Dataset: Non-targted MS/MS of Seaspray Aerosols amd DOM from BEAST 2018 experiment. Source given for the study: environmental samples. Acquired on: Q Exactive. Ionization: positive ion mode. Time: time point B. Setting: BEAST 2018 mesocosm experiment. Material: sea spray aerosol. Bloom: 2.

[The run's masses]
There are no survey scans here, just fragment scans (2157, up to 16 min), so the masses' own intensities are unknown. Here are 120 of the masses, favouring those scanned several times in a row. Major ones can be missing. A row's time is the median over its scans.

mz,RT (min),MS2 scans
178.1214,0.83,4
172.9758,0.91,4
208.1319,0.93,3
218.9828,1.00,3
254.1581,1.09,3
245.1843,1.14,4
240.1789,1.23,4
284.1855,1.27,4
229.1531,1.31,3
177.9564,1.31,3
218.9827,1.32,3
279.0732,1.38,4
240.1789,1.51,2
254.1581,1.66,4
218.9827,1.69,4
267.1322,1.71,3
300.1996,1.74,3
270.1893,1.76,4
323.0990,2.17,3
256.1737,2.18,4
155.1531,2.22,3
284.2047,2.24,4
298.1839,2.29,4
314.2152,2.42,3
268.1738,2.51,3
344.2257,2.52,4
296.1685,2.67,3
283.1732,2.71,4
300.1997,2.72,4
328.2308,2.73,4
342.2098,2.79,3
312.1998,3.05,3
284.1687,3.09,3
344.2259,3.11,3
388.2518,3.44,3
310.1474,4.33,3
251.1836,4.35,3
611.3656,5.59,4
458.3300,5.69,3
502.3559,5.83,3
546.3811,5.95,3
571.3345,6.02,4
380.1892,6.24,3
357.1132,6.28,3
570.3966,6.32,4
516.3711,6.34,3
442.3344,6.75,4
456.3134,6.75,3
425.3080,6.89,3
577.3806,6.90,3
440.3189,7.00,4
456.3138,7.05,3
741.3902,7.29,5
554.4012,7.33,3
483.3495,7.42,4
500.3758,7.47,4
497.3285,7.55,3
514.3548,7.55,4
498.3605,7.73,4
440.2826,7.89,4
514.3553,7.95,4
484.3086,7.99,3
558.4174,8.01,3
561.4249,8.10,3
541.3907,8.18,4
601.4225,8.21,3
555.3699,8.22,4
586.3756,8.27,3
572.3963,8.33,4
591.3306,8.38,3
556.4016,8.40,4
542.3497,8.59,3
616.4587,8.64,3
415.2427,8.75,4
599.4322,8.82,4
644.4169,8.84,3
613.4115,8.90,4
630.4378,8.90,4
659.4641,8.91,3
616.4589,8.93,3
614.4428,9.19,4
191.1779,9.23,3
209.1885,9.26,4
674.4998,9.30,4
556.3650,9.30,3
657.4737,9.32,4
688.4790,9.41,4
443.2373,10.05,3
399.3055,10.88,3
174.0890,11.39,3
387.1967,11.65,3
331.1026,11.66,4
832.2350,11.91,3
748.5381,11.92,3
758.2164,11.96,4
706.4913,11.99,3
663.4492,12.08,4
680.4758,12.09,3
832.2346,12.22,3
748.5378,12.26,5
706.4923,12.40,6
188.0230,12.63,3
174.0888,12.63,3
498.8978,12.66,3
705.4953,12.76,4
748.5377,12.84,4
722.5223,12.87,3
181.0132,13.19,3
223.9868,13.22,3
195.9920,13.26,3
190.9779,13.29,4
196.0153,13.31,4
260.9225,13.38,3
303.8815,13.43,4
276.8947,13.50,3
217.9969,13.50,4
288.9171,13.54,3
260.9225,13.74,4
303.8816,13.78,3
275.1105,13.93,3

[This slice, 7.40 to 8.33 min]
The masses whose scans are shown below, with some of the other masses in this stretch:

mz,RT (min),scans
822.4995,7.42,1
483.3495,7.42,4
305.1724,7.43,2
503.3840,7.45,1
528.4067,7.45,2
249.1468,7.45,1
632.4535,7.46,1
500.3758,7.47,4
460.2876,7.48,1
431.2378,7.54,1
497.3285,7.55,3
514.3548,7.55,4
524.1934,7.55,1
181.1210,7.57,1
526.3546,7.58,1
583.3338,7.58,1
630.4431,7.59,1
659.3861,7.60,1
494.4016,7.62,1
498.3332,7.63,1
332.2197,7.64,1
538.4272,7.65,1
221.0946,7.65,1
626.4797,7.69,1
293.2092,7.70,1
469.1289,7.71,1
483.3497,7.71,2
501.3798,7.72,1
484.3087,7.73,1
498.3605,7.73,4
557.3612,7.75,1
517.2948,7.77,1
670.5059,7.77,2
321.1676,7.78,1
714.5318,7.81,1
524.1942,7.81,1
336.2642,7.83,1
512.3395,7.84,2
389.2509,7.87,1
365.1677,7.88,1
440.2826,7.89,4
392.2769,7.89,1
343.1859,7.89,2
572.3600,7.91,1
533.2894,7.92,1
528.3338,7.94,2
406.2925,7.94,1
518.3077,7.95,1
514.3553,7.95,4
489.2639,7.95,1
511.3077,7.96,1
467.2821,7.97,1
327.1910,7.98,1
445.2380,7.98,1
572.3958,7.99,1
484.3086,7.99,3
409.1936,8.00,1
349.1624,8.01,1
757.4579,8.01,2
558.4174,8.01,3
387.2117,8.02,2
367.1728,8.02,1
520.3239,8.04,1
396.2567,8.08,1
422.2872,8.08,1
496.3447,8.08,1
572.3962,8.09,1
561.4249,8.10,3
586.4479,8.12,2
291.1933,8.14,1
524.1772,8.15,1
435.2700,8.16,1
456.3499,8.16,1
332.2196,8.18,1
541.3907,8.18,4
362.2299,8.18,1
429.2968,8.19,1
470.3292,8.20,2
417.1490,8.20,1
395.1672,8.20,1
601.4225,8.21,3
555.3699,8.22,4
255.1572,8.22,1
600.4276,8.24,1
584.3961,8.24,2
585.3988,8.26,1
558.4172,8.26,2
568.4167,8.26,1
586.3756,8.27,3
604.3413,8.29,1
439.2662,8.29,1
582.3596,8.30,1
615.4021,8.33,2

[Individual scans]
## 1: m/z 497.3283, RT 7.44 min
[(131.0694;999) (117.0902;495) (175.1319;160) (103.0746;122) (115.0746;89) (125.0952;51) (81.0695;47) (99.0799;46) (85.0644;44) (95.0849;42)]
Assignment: Best ion formula, uncertain: C24H49O10+.
Peak assignments:
  m/z 175.1319 C9H19O3+
  m/z 131.0694 C6H11O3+
  m/z 125.0952 C8H13O+
  m/z 117.0902 C6H13O2+
  m/z 115.0746 C6H11O2+
  m/z 103.0746 C5H11O2+
  m/z 99.0799 C6H11O+
  m/z 95.0849 C7H11+
  m/z 85.0644 C5H9O+
  m/z 81.0695 C6H9+

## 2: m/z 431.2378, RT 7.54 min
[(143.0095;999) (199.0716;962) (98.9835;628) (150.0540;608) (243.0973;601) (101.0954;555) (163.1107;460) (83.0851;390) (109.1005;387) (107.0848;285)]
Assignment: Tentative formulas, best first: C23H36NaO6+ 0.17. Fragments with one fitting formula: 163.1107 C11H15O+, 109.1005 C8H13+, 107.0848 C8H11+, 101.0954 C6H13O+, 83.0851 C6H11+.

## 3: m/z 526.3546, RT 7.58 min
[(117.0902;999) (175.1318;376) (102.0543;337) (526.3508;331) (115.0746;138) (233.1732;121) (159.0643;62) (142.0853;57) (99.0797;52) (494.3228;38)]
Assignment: Tentative formulas, best first: C25H52NO10+ 0.78. If C25H52NO10+: assigned ions: 233.1732 C12H25O4+, 175.1318 C9H19O3+, 159.0643 C7H11O4+, 117.0902 C6H13O2+, 115.0746 C6H11O2+, 99.0797 C6H11O+.

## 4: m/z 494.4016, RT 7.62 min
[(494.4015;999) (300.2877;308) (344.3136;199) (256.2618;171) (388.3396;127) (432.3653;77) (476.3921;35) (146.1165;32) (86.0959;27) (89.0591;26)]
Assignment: C26H56NO7+; most likely C26H55NO7 as [M+H]+. No structure assigned.
Peak assignments:
  m/z 494.4015 C26H56NO7+ (precursor)
  m/z 476.3921 C26H54NO6+
  m/z 432.3653 C24H50NO5+
  m/z 388.3396 C22H46NO4+
  m/z 344.3136 C20H42NO3+
  m/z 300.2877 C18H38NO2+
  m/z 256.2618 C16H34NO+
  m/z 146.1165 C7H16NO2+
  m/z 86.0959 C5H12N+
Chance of each structure for C26H55NO7 [M+H]+:
  CCCCCCCCCCCCN(CCOCCOCCO)CCOCCOCCOCCO (in silico) (0.22)
  not listed (0.78)

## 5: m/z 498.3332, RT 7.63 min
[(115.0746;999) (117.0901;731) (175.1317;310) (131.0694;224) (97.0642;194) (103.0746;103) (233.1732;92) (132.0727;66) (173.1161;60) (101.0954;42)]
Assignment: Best ion formula, uncertain: C24H49O10+. What was isolated is the M+1 isotope of that ion.

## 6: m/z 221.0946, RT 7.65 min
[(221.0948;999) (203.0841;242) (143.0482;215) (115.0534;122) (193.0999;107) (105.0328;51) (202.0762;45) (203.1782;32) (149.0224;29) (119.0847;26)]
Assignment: Composition C16H13O+; not identified further.
Peak assignments:
  m/z 221.0948 C16H13O+ (precursor)
  m/z 203.0841 C16H11+
  m/z 202.0762 C16H10+•
  m/z 193.0999 C15H13+
  m/z 143.0482 C10H7O+
  m/z 115.0534 C9H7+
  m/z 105.0328 C7H5O+

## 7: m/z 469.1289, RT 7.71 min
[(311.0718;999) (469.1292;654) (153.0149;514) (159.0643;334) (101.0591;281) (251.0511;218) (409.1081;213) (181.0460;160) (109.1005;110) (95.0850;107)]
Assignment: C19H26NaO12+; most likely C19H26O12 as [M+Na]+. No structure assigned. Class: Carboxylic acids and derivatives.
Peak assignments:
  m/z 469.1292 C19H26NaO12+ (precursor)
  m/z 409.1081 C17H22NaO10+
  m/z 311.0718 C12H16NaO8+
  m/z 251.0511 C10H12NaO6+
  m/z 181.0460 C7H10NaO4+
  m/z 159.0643 C7H11O4+
  m/z 153.0149 C5H6NaO4+
  m/z 109.1005 C8H13+
  m/z 101.0591 C5H9O2+
  m/z 95.0850 C7H11+

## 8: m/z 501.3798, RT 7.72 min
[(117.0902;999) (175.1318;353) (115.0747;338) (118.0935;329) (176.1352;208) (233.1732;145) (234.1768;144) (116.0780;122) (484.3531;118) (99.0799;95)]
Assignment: Tentative formulas, best first: C26H53N4O3S+ 0.35. Neutral losses: NH3 to 484.3531. Fragments with one fitting formula: 117.0902 C6H13O2+, 115.0747 C6H11O2+, 99.0799 C6H11O+.

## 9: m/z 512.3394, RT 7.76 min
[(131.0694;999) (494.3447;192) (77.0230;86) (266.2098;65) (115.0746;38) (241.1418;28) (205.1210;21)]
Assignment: Best ion formula, uncertain: C24H50NO10+.
Peak assignments:
  m/z 266.2098 C16H28NO2+
  m/z 131.0694 C6H11O3+
  m/z 77.0230 C2H5O3+

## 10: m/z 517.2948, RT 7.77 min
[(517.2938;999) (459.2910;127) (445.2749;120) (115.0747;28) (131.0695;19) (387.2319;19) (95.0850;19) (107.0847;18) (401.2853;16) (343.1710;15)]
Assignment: Tentative formulas, best first: C30H45O5S+ 0.83. If C30H45O5S+: peaks explained: 459.2910 C28H43O3S+, 445.2749 C27H41O3S+, 401.2853 C26H41OS+, 387.2319 C24H35O2S+, 343.1710 C21H27O2S+, 131.0695 C6H11O3+, 115.0747 C6H11O2+, 107.0847 C8H11+, 95.0850 C7H11+.

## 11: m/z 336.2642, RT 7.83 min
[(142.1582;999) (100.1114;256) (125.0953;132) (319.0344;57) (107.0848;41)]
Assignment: Fragments with one fitting formula: 142.1582 C9H20N+, 125.0953 C8H13O+, 100.1114 C6H14N+.

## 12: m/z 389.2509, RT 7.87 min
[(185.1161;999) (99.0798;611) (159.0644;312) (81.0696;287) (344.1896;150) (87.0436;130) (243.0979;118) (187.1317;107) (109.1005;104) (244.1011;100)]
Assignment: Tentative formulas, best first: C20H37O7+ 0.77. If right, neutral C20H36O7, [M+H]+. If C20H37O7+: fragments: 187.1317 C10H19O3+, 185.1161 C10H17O3+, 159.0644 C7H11O4+, 109.1005 C8H13+, 99.0798 C6H11O+, 87.0436 C4H7O2+, 81.0696 C6H9+.

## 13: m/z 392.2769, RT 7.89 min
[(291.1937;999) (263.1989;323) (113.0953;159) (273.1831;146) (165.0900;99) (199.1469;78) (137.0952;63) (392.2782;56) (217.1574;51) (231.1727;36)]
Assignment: Best ion formula, uncertain: C23H38NO4+.
Peak assignments:
  m/z 392.2782 C23H38NO4+ (precursor)
  m/z 291.1937 C18H27O3+
  m/z 273.1831 C18H25O2+
  m/z 263.1989 C17H27O2+
  m/z 217.1574 C15H21O+
  m/z 199.1469 C15H19+
  m/z 165.0900 C10H13O2+
  m/z 137.0952 C9H13O+
  m/z 113.0953 C7H13O+

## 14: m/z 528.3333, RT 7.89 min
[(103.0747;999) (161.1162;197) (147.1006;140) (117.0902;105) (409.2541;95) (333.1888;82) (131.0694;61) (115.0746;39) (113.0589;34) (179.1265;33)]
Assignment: C24H50NO11+; most likely C24H46O11 as [M+NH4]+. No structure assigned.
Peak assignments:
  m/z 161.1162 C8H17O3+
  m/z 147.1006 C7H15O3+
  m/z 131.0694 C6H11O3+
  m/z 117.0902 C6H13O2+
  m/z 103.0747 C5H11O2+

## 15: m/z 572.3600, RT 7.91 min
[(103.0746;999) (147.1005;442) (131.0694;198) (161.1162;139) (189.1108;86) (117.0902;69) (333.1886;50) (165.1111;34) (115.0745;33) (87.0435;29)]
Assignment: C26H54NO12+; most likely C26H50O12 as [M+NH4]+. No structure assigned.
Peak assignments:
  m/z 189.1108 C9H17O4+
  m/z 161.1162 C8H17O3+
  m/z 147.1005 C7H15O3+
  m/z 131.0694 C6H11O3+
  m/z 117.0902 C6H13O2+
  m/z 103.0746 C5H11O2+
Chance of each structure for C26H50O12 [M+NH4]+:
  C#CCOCCOCCOCCOCCOCCOCCOCCOCCOCCOCCOCCOC (0.12)
  not listed (0.88)

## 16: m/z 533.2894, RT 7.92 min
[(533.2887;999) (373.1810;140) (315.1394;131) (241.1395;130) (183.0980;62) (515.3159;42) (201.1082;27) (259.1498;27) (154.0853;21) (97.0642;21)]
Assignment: Elutes with scan 14, and the two masses fit one molecule, C24H46O11, as [M+NH4]+ there and [M+Na]+ here. So this ion is probably C24H46NaO11+.
Peak assignments:
  m/z 533.2887 C24H46NaO11+ (precursor)
  m/z 373.1810 C16H30NaO8+
  m/z 315.1394 C13H24NaO7+
  m/z 259.1498 C11H24NaO5+
  m/z 241.1395 C11H22NaO4+
  m/z 201.1082 C8H18NaO4+
  m/z 183.0980 C8H16NaO3+
  m/z 97.0642 C6H9O+

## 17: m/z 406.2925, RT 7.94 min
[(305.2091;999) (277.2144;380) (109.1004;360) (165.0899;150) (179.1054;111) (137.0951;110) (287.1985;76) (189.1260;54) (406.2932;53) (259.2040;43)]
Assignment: Composition C24H40NO4+; not identified further.
Peak assignments:
  m/z 406.2932 C24H40NO4+ (precursor)
  m/z 305.2091 C19H29O3+
  m/z 287.1985 C19H27O2+
  m/z 277.2144 C18H29O2+
  m/z 259.2040 C18H27O+
  m/z 189.1260 C13H17O+
  m/z 179.1054 C11H15O2+
  m/z 165.0899 C10H13O2+
  m/z 137.0951 C9H13O+
  m/z 109.1004 C8H13+

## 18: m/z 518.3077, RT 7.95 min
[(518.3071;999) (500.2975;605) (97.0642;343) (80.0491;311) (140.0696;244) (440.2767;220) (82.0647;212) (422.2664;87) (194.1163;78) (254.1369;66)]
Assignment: Composition C29H44NO7+; not identified further.
Peak assignments:
  m/z 518.3071 C29H44NO7+ (precursor)
  m/z 500.2975 C29H42NO6+
  m/z 440.2767 C27H38NO4+
  m/z 422.2664 C27H36NO3+
  m/z 254.1369 C13H20NO4+
  m/z 194.1163 C11H16NO2+
  m/z 140.0696 C7H10NO2+
  m/z 97.0642 C6H9O+
  m/z 82.0647 C5H8N+
  m/z 80.0491 C5H6N+

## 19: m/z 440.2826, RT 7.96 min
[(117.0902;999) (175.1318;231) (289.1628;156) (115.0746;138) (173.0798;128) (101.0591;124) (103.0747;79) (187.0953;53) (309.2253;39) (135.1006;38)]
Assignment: C20H42NO9+; most likely C20H38O9 as [M+NH4]+. No structure assigned.
Peak assignments:
  m/z 187.0953 C9H15O4+
  m/z 175.1318 C9H19O3+
  m/z 173.0798 C8H13O4+
  m/z 117.0902 C6H13O2+
  m/z 115.0746 C6H11O2+
  m/z 103.0747 C5H11O2+
  m/z 101.0591 C5H9O2+

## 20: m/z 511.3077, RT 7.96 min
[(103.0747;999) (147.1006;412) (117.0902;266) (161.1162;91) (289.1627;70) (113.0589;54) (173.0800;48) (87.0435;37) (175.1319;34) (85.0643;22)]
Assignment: Appears at about the same time as scan 14, and together they fit one molecule, C24H46O11, as [M+NH4]+ there and [M+H]+ here. The ion is then C24H47O11+.
Peak assignments:
  m/z 289.1627 C14H25O6+
  m/z 173.0800 C8H13O4+
  m/z 161.1162 C8H17O3+
  m/z 147.1006 C7H15O3+
  m/z 117.0902 C6H13O2+
  m/z 113.0589 C6H9O2+
  m/z 103.0747 C5H11O2+

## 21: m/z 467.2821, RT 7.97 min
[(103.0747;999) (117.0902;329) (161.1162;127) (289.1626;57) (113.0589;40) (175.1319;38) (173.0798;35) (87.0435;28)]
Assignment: C22H43O10+; most likely C22H42O10 as [M+H]+. No structure assigned.
Peak assignments:
  m/z 289.1626 C14H25O6+
  m/z 161.1162 C8H17O3+
  m/z 117.0902 C6H13O2+
  m/z 103.0747 C5H11O2+

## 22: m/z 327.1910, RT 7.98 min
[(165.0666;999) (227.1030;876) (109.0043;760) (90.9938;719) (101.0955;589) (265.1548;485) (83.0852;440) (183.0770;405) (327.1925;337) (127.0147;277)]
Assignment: Tentative formulas, best first: C14H32O6P+ 0.78; C19H28NaO3+ 0.14. If right, neutral C14H31O6P, [M+H]+. If C14H32O6P+: fragments: 265.1548 C12H26O4P+, 227.1030 C8H20O5P+, 183.0770 C6H16O4P+, 165.0666 C6H14O3P+, 127.0147 C2H8O4P+, 109.0043 C2H6O3P+, 101.0955 C6H13O+, 83.0852 C6H11+.

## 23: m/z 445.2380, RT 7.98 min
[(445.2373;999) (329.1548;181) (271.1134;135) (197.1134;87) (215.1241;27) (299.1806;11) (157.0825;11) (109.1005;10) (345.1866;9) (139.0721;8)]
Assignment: C20H38NaO9+; most likely C20H38O9 as [M+Na]+. No structure assigned. This ion alone may not settle the call.
Peak assignments:
  m/z 445.2373 C20H38NaO9+ (precursor)
  m/z 345.1866 C15H30NaO7+
  m/z 329.1548 C14H26NaO7+
  m/z 299.1806 C14H28NaO5+
  m/z 271.1134 C11H20NaO6+
  m/z 215.1241 C9H20NaO4+
  m/z 197.1134 C9H18NaO3+
  m/z 157.0825 C6H14NaO3+
  m/z 139.0721 C6H12NaO2+
  m/z 109.1005 C8H13+

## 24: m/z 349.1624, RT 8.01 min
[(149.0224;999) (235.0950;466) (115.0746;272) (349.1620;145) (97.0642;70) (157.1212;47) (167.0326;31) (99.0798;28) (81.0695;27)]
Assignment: Composition C19H25O6+; not identified further.
Peak assignments:
  m/z 349.1620 C19H25O6+ (precursor)
  m/z 235.0950 C13H15O4+
  m/z 157.1212 C9H17O2+
  m/z 149.0224 C8H5O3+
  m/z 115.0746 C6H11O2+
  m/z 97.0642 C6H9O+

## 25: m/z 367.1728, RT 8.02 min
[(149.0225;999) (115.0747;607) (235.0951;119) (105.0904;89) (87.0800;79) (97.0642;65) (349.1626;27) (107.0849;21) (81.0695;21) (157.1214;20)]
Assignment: Composition C19H27O7+; not identified further.
Peak assignments:
  m/z 235.0951 C13H15O4+
  m/z 149.0225 C8H5O3+
  m/z 115.0747 C6H11O2+
  m/z 105.0904 C5H13O2+
  m/z 97.0642 C6H9O+
  m/z 87.0800 C5H11O+

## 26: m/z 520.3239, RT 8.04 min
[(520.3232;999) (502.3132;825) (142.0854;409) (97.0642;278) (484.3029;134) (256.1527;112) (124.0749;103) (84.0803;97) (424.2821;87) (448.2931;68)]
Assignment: Composition C29H46NO7+; not identified further.
Peak assignments:
  m/z 520.3232 C29H46NO7+ (precursor)
  m/z 502.3132 C29H44NO6+
  m/z 484.3029 C29H42NO5+
  m/z 424.2821 C27H38NO3+
  m/z 256.1527 C13H22NO4+
  m/z 142.0854 C7H12NO2+
  m/z 124.0749 C7H10NO+
  m/z 97.0642 C6H9O+
  m/z 84.0803 C5H10N+

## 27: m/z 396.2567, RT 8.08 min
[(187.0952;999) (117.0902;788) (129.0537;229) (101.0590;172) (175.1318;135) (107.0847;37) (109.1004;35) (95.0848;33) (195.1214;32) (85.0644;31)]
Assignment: C18H38NO8+; most likely C18H34O8 as [M+NH4]+. No structure assigned.
Peak assignments:
  m/z 187.0952 C9H15O4+
  m/z 175.1318 C9H19O3+
  m/z 129.0537 C6H9O3+
  m/z 117.0902 C6H13O2+
  m/z 101.0590 C5H9O2+

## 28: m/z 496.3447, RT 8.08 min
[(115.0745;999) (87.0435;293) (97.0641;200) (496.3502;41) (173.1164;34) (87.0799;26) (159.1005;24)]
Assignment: C24H50NO9+; most likely C24H46O9 as [M+NH4]+. No structure assigned.
Peak assignments:
  m/z 496.3502 C24H50NO9+ (precursor)
  m/z 115.0745 C6H11O2+
  m/z 97.0641 C6H9O+
  m/z 87.0435 C4H7O2+

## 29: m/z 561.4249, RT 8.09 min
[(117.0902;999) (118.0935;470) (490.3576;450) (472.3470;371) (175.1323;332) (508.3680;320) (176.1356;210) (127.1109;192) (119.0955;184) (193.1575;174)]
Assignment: Fragments with one fitting formula: 127.1109 C8H15O+, 117.0902 C6H13O2+.

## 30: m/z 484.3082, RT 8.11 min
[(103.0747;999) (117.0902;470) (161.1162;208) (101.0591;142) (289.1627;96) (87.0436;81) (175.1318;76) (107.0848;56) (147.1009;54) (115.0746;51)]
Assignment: Appears at about the same time as scan 21, and together they fit one molecule, C22H42O10, as [M+H]+ there and [M+NH4]+ here. That would make the ion C22H46NO10+.
Peak assignments:
  m/z 175.1318 C9H19O3+
  m/z 161.1162 C8H17O3+
  m/z 147.1009 C7H15O3+
  m/z 117.0902 C6H13O2+
  m/z 115.0746 C6H11O2+
  m/z 107.0848 C8H11+
  m/z 103.0747 C5H11O2+
  m/z 101.0591 C5H9O2+
  m/z 87.0436 C4H7O2+

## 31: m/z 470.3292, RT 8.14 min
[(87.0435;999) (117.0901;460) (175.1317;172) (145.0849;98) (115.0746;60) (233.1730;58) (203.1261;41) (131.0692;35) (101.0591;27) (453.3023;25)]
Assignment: C22H48NO9+; most likely C22H44O9 as [M+NH4]+. No structure assigned.
Peak assignments:
  m/z 233.1730 C12H25O4+
  m/z 203.1261 C10H19O4+
  m/z 175.1317 C9H19O3+
  m/z 145.0849 C7H13O3+
  m/z 117.0901 C6H13O2+
  m/z 115.0746 C6H11O2+
  m/z 87.0435 C4H7O2+

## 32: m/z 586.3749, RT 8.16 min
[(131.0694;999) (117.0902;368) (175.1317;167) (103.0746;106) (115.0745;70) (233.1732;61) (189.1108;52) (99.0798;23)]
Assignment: C27H56NO12+; most likely C27H52O12 as [M+NH4]+. No structure assigned. Class: Carboxylic acids and derivatives.
Peak assignments:
  m/z 233.1732 C12H25O4+
  m/z 189.1108 C9H17O4+
  m/z 175.1317 C9H19O3+
  m/z 131.0694 C6H11O3+
  m/z 117.0902 C6H13O2+
  m/z 115.0745 C6H11O2+
  m/z 103.0746 C5H11O2+

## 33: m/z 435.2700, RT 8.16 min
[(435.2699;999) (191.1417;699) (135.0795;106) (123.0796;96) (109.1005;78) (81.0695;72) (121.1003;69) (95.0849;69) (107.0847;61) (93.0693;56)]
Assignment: Best ion formula, uncertain: C25H39O6+.
Peak assignments:
  m/z 435.2699 C25H39O6+ (precursor)
  m/z 191.1417 C13H19O+
  m/z 135.0795 C9H11O+
  m/z 123.0796 C8H11O+
  m/z 121.1003 C9H13+
  m/z 109.1005 C8H13+
  m/z 107.0847 C8H11+
  m/z 95.0849 C7H11+
  m/z 93.0693 C7H9+
  m/z 81.0695 C6H9+

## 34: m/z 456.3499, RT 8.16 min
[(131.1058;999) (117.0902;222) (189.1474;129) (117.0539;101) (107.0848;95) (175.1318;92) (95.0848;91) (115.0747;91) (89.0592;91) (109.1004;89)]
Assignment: C22H50NO8+; most likely C22H46O8 as [M+NH4]+. No structure assigned. Class: Organooxygen compounds.
Peak assignments:
  m/z 189.1474 C10H21O3+
  m/z 175.1318 C9H19O3+
  m/z 131.1058 C7H15O2+
  m/z 117.0902 C6H13O2+
  m/z 117.0539 C5H9O3+
  m/z 115.0747 C6H11O2+
  m/z 109.1004 C8H13+
  m/z 107.0848 C8H11+
  m/z 95.0848 C7H11+
  m/z 89.0592 C4H9O2+

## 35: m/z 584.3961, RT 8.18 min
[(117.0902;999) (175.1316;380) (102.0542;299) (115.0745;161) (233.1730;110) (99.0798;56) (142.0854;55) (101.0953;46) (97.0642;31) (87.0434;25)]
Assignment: Tentative formulas, best first: C28H58NO11+ 0.67. If C28H58NO11+: peaks explained: 233.1730 C12H25O4+, 175.1316 C9H19O3+, 117.0902 C6H13O2+, 115.0745 C6H11O2+, 101.0953 C6H13O+, 99.0798 C6H11O+.

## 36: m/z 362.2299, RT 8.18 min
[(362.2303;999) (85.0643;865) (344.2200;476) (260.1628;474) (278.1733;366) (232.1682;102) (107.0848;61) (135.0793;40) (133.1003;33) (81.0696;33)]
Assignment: C21H32NO4+; most likely C21H31NO4 as [M+H]+. No structure assigned.
Peak assignments:
  m/z 362.2303 C21H32NO4+ (precursor)
  m/z 344.2200 C21H30NO3+
  m/z 278.1733 C16H24NO3+
  m/z 260.1628 C16H22NO2+
  m/z 232.1682 C15H22NO+
  m/z 135.0793 C9H11O+
  m/z 107.0848 C8H11+
  m/z 85.0643 C5H9O+

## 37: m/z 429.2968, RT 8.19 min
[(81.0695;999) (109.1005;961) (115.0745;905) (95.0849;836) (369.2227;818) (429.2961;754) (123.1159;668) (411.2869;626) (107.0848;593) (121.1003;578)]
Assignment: Neutral losses: H2O to 411.2869. Fragments with one fitting formula: 123.1159 C9H15+, 121.1003 C9H13+, 115.0745 C6H11O2+, 109.1005 C8H13+, 107.0848 C8H11+, 95.0849 C7H11+, 81.0695 C6H9+.

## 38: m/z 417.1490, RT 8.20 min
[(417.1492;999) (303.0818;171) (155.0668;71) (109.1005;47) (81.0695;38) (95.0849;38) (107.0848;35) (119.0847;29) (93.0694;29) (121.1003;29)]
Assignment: C20H26NaO8+; most likely C20H26O8 as [M+Na]+. No structure assigned.
Peak assignments:
  m/z 417.1492 C20H26NaO8+ (precursor)
  m/z 303.0818 C14H16NaO6+
  m/z 155.0668 C6H12NaO3+
  m/z 121.1003 C9H13+
  m/z 119.0847 C9H11+
  m/z 109.1005 C8H13+
  m/z 107.0848 C8H11+
  m/z 95.0849 C7H11+
  m/z 93.0694 C7H9+
  m/z 81.0695 C6H9+
Chance of each structure for C20H26O8 [M+Na]+:
  6-[2-(5-carboxypentoxycarbonyl)benzoyl]oxyhexanoic acid, O=C(O)CCCCCOC(=O)c1ccccc1C(=O)OCCCCCC(=O)O (0.14)
  not listed (0.86)

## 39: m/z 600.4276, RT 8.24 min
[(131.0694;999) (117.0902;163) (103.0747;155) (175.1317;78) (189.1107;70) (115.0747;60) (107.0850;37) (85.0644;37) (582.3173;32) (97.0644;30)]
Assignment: Tentative formulas, best first: C29H62NO11+ 0.38. Fragments with one fitting formula: 131.0694 C6H11O3+, 117.0902 C6H13O2+, 115.0747 C6H11O2+, 103.0747 C5H11O2+.

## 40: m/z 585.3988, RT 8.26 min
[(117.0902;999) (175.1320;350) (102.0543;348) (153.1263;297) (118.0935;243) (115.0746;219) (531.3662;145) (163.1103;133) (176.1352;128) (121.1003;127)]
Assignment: Tentative formulas, best first: C31H58N2O6P+ 0.53. If C31H58N2O6P+: fragments: 531.3662 C31H52N2O3P+, 175.1320 C9H19O3+, 163.1103 C11H15O+, 153.1263 C10H17O+, 121.1003 C9H13+, 117.0902 C6H13O2+, 115.0746 C6H11O2+, 102.0543 C4H8NO2+. Neutral losses: 3 H2O to 531.3662.

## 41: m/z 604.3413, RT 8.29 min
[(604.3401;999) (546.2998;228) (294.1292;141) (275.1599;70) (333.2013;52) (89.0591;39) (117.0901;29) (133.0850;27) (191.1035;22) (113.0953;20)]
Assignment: Composition C31H51NNaO9+; not identified further. This ion alone may not settle the call.
Peak assignments:
  m/z 604.3401 C31H51NNaO9+ (precursor)
  m/z 546.2998 C28H45NNaO8+
  m/z 333.2013 C18H30NaO4+
  m/z 294.1292 C13H21NNaO5+
  m/z 275.1599 C15H24NaO3+
  m/z 191.1035 C10H16NaO2+
  m/z 117.0901 C6H13O2+
  m/z 113.0953 C7H13O+

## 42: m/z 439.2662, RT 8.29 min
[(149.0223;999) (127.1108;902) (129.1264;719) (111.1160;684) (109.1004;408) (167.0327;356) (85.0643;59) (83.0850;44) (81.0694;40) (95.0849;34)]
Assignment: C24H39O7+; most likely C24H38O7 as [M+H]+. No structure assigned.
Peak assignments:
  m/z 167.0327 C8H7O4+
  m/z 149.0223 C8H5O3+
  m/z 129.1264 C8H17O+
  m/z 127.1108 C8H15O+
  m/z 111.1160 C8H15+
  m/z 109.1004 C8H13+
  m/z 85.0643 C5H9O+
  m/z 83.0850 C6H11+

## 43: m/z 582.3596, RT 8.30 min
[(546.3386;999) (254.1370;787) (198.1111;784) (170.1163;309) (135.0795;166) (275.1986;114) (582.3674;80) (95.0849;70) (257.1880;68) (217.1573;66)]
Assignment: Composition C31H52NO9+; not identified further.
Peak assignments:
  m/z 546.3386 C31H48NO7+
  m/z 275.1986 C18H27O2+
  m/z 257.1880 C18H25O+
  m/z 254.1370 C13H20NO4+
  m/z 217.1573 C15H21O+
  m/z 198.1111 C10H16NO3+
  m/z 170.1163 C9H16NO2+
  m/z 135.0795 C9H11O+
  m/z 95.0849 C7H11+

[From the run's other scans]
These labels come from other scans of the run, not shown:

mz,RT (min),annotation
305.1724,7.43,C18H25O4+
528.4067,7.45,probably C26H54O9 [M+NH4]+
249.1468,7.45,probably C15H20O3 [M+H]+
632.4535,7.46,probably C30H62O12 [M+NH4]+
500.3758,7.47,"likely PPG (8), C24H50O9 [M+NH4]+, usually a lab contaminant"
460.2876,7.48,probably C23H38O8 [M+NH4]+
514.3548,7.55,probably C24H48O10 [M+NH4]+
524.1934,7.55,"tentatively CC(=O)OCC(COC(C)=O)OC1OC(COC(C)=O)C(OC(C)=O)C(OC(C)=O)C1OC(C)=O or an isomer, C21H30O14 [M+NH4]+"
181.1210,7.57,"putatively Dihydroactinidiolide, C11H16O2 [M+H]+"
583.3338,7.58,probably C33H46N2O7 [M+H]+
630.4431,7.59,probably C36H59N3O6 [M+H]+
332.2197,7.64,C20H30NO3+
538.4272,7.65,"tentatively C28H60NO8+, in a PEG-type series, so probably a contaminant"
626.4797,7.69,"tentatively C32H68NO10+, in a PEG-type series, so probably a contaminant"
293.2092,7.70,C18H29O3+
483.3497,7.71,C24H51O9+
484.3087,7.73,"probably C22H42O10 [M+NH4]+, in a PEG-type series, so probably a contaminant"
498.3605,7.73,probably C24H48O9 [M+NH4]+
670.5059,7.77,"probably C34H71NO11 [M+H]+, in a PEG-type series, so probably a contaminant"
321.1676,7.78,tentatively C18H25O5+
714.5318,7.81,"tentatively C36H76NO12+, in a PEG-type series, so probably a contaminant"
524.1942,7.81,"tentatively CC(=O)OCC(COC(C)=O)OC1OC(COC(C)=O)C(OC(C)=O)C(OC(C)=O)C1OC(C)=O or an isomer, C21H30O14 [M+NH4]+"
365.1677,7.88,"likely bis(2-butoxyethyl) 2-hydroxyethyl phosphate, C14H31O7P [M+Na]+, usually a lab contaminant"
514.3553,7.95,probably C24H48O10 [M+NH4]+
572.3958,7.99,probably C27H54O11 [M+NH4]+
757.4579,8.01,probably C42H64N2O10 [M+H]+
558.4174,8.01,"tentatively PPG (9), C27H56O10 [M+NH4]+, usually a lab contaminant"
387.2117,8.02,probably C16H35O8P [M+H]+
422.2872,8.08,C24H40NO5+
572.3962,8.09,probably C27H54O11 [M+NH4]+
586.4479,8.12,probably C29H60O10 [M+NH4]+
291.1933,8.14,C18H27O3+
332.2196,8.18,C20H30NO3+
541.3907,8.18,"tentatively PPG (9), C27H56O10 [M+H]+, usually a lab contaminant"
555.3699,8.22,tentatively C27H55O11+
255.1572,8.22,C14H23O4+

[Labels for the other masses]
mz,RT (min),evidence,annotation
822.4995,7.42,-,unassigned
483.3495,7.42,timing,"probably [M+H]+ of the molecule that gives 500.3758 (likely PPG (8)), usually a lab contaminant"
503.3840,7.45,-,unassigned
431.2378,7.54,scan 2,unassigned
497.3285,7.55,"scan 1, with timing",probably [M+H]+ of the molecule that gives 514.3548 (C24H48O10)
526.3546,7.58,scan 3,unassigned
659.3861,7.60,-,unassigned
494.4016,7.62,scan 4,"probably C26H55NO7 [M+H]+, in a PEG-type series, so probably a contaminant"
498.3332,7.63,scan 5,perhaps an isotope peak of C24H49O10+
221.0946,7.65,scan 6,C16H13O+
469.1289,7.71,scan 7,probably C19H26O12 [M+Na]+
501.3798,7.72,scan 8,unassigned
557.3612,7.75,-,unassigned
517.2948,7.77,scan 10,unassigned
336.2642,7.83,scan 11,unassigned
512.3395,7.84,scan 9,tentatively C24H50NO10+
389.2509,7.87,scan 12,unassigned
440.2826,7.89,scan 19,"probably C20H38O9 [M+NH4]+, in a PEG-type series, so probably a contaminant"
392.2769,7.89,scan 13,tentatively C23H38NO4+
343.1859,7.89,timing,"probably [M+H]+ of the molecule that gives 365.1677 (likely bis(2-butoxyethyl) 2-hydroxyethyl phosphate), usually a lab contaminant"
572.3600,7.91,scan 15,"probably C26H50O12 [M+NH4]+, in a PEG-type series, so probably a contaminant"
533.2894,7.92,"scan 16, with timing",probably [M+Na]+ of the molecule that gives 511.3077 (C24H46O11)
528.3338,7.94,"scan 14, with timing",probably [M+NH4]+ of the molecule that gives 511.3077 (C24H46O11)
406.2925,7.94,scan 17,C24H40NO4+
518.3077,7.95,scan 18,C29H44NO7+
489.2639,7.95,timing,probably [M+Na]+ of the molecule that gives 467.2821 (C22H42O10)
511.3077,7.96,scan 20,probably C24H46O11 [M+H]+
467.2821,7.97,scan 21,probably C22H42O10 [M+H]+
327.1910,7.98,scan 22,unassigned
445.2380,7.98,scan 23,probably C20H38O9 [M+Na]+
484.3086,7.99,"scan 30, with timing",probably [M+NH4]+ of the molecule that gives 467.2821 (C22H42O10)
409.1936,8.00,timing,probably [M+Na]+ of the molecule that gives 387.2117 (C16H35O8P)
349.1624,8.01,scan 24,C19H25O6+
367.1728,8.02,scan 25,C19H27O7+
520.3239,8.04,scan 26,C29H46NO7+
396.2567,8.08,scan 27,"probably C18H34O8 [M+NH4]+, in a PEG-type series, so probably a contaminant"
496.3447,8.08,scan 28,probably C24H46O9 [M+NH4]+
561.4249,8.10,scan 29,unassigned
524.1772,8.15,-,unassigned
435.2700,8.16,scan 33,tentatively C25H39O6+
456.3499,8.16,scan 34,probably C22H46O8 [M+NH4]+
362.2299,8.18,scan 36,probably C21H31NO4 [M+H]+
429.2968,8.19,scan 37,unassigned
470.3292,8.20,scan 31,probably C22H44O9 [M+NH4]+
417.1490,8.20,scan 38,probably C20H26O8 [M+Na]+
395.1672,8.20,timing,probably [M+H]+ of the molecule that gives 417.1490 (C20H26O8)
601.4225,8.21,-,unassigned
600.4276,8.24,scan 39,unassigned
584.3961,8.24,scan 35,unassigned
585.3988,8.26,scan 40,unassigned
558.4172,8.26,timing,"probably [M+NH4]+ of the molecule that gives 541.3907 (tentatively PPG (9)), usually a lab contaminant"
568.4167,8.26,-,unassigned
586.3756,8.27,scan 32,"probably C27H52O12 [M+NH4]+, in a PEG-type series, so probably a contaminant"
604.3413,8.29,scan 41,probably C31H51NNaO9+
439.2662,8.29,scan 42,probably C24H38O7 [M+H]+
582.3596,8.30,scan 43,C31H52NO9+
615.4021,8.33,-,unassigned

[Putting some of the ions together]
- At 7.47 min, 2 masses probably come from one molecule, likely PPG (8) (C24H50O9), usually a lab contaminant: 500.3758 [M+NH4]+ and 483.3495 [M+H]+.
- At 7.55 min, 2 masses probably come from one molecule, C24H48O10: 514.3548 [M+NH4]+ and 497.3285 [M+H]+.
- At 7.88 min, 2 masses probably come from one molecule, likely bis(2-butoxyethyl) 2-hydroxyethyl phosphate (C14H31O7P), usually a lab contaminant: 365.1677 [M+Na]+ and 343.1859 [M+H]+.
- At 7.96 min, 3 masses probably come from one molecule, C24H46O11: 511.3077 [M+H]+, 533.2894 [M+Na]+ and 528.3338 [M+NH4]+.
- At 7.97 min, 3 masses probably come from one molecule, C22H42O10: 467.2821 [M+H]+, 489.2639 [M+Na]+ and 484.3086 [M+NH4]+.
- At 8.02 min, 2 masses probably come from one molecule, C16H35O8P: 387.2117 [M+H]+ and 409.1936 [M+Na]+.
- At 8.18 min, 2 masses probably come from one molecule, tentatively PPG (9) (C27H56O10), usually a lab contaminant: 541.3907 [M+H]+ and 558.4172 [M+NH4]+.
- At 8.20 min, 2 masses probably come from one molecule, C20H26O8: 417.1490 [M+Na]+ and 395.1672 [M+H]+.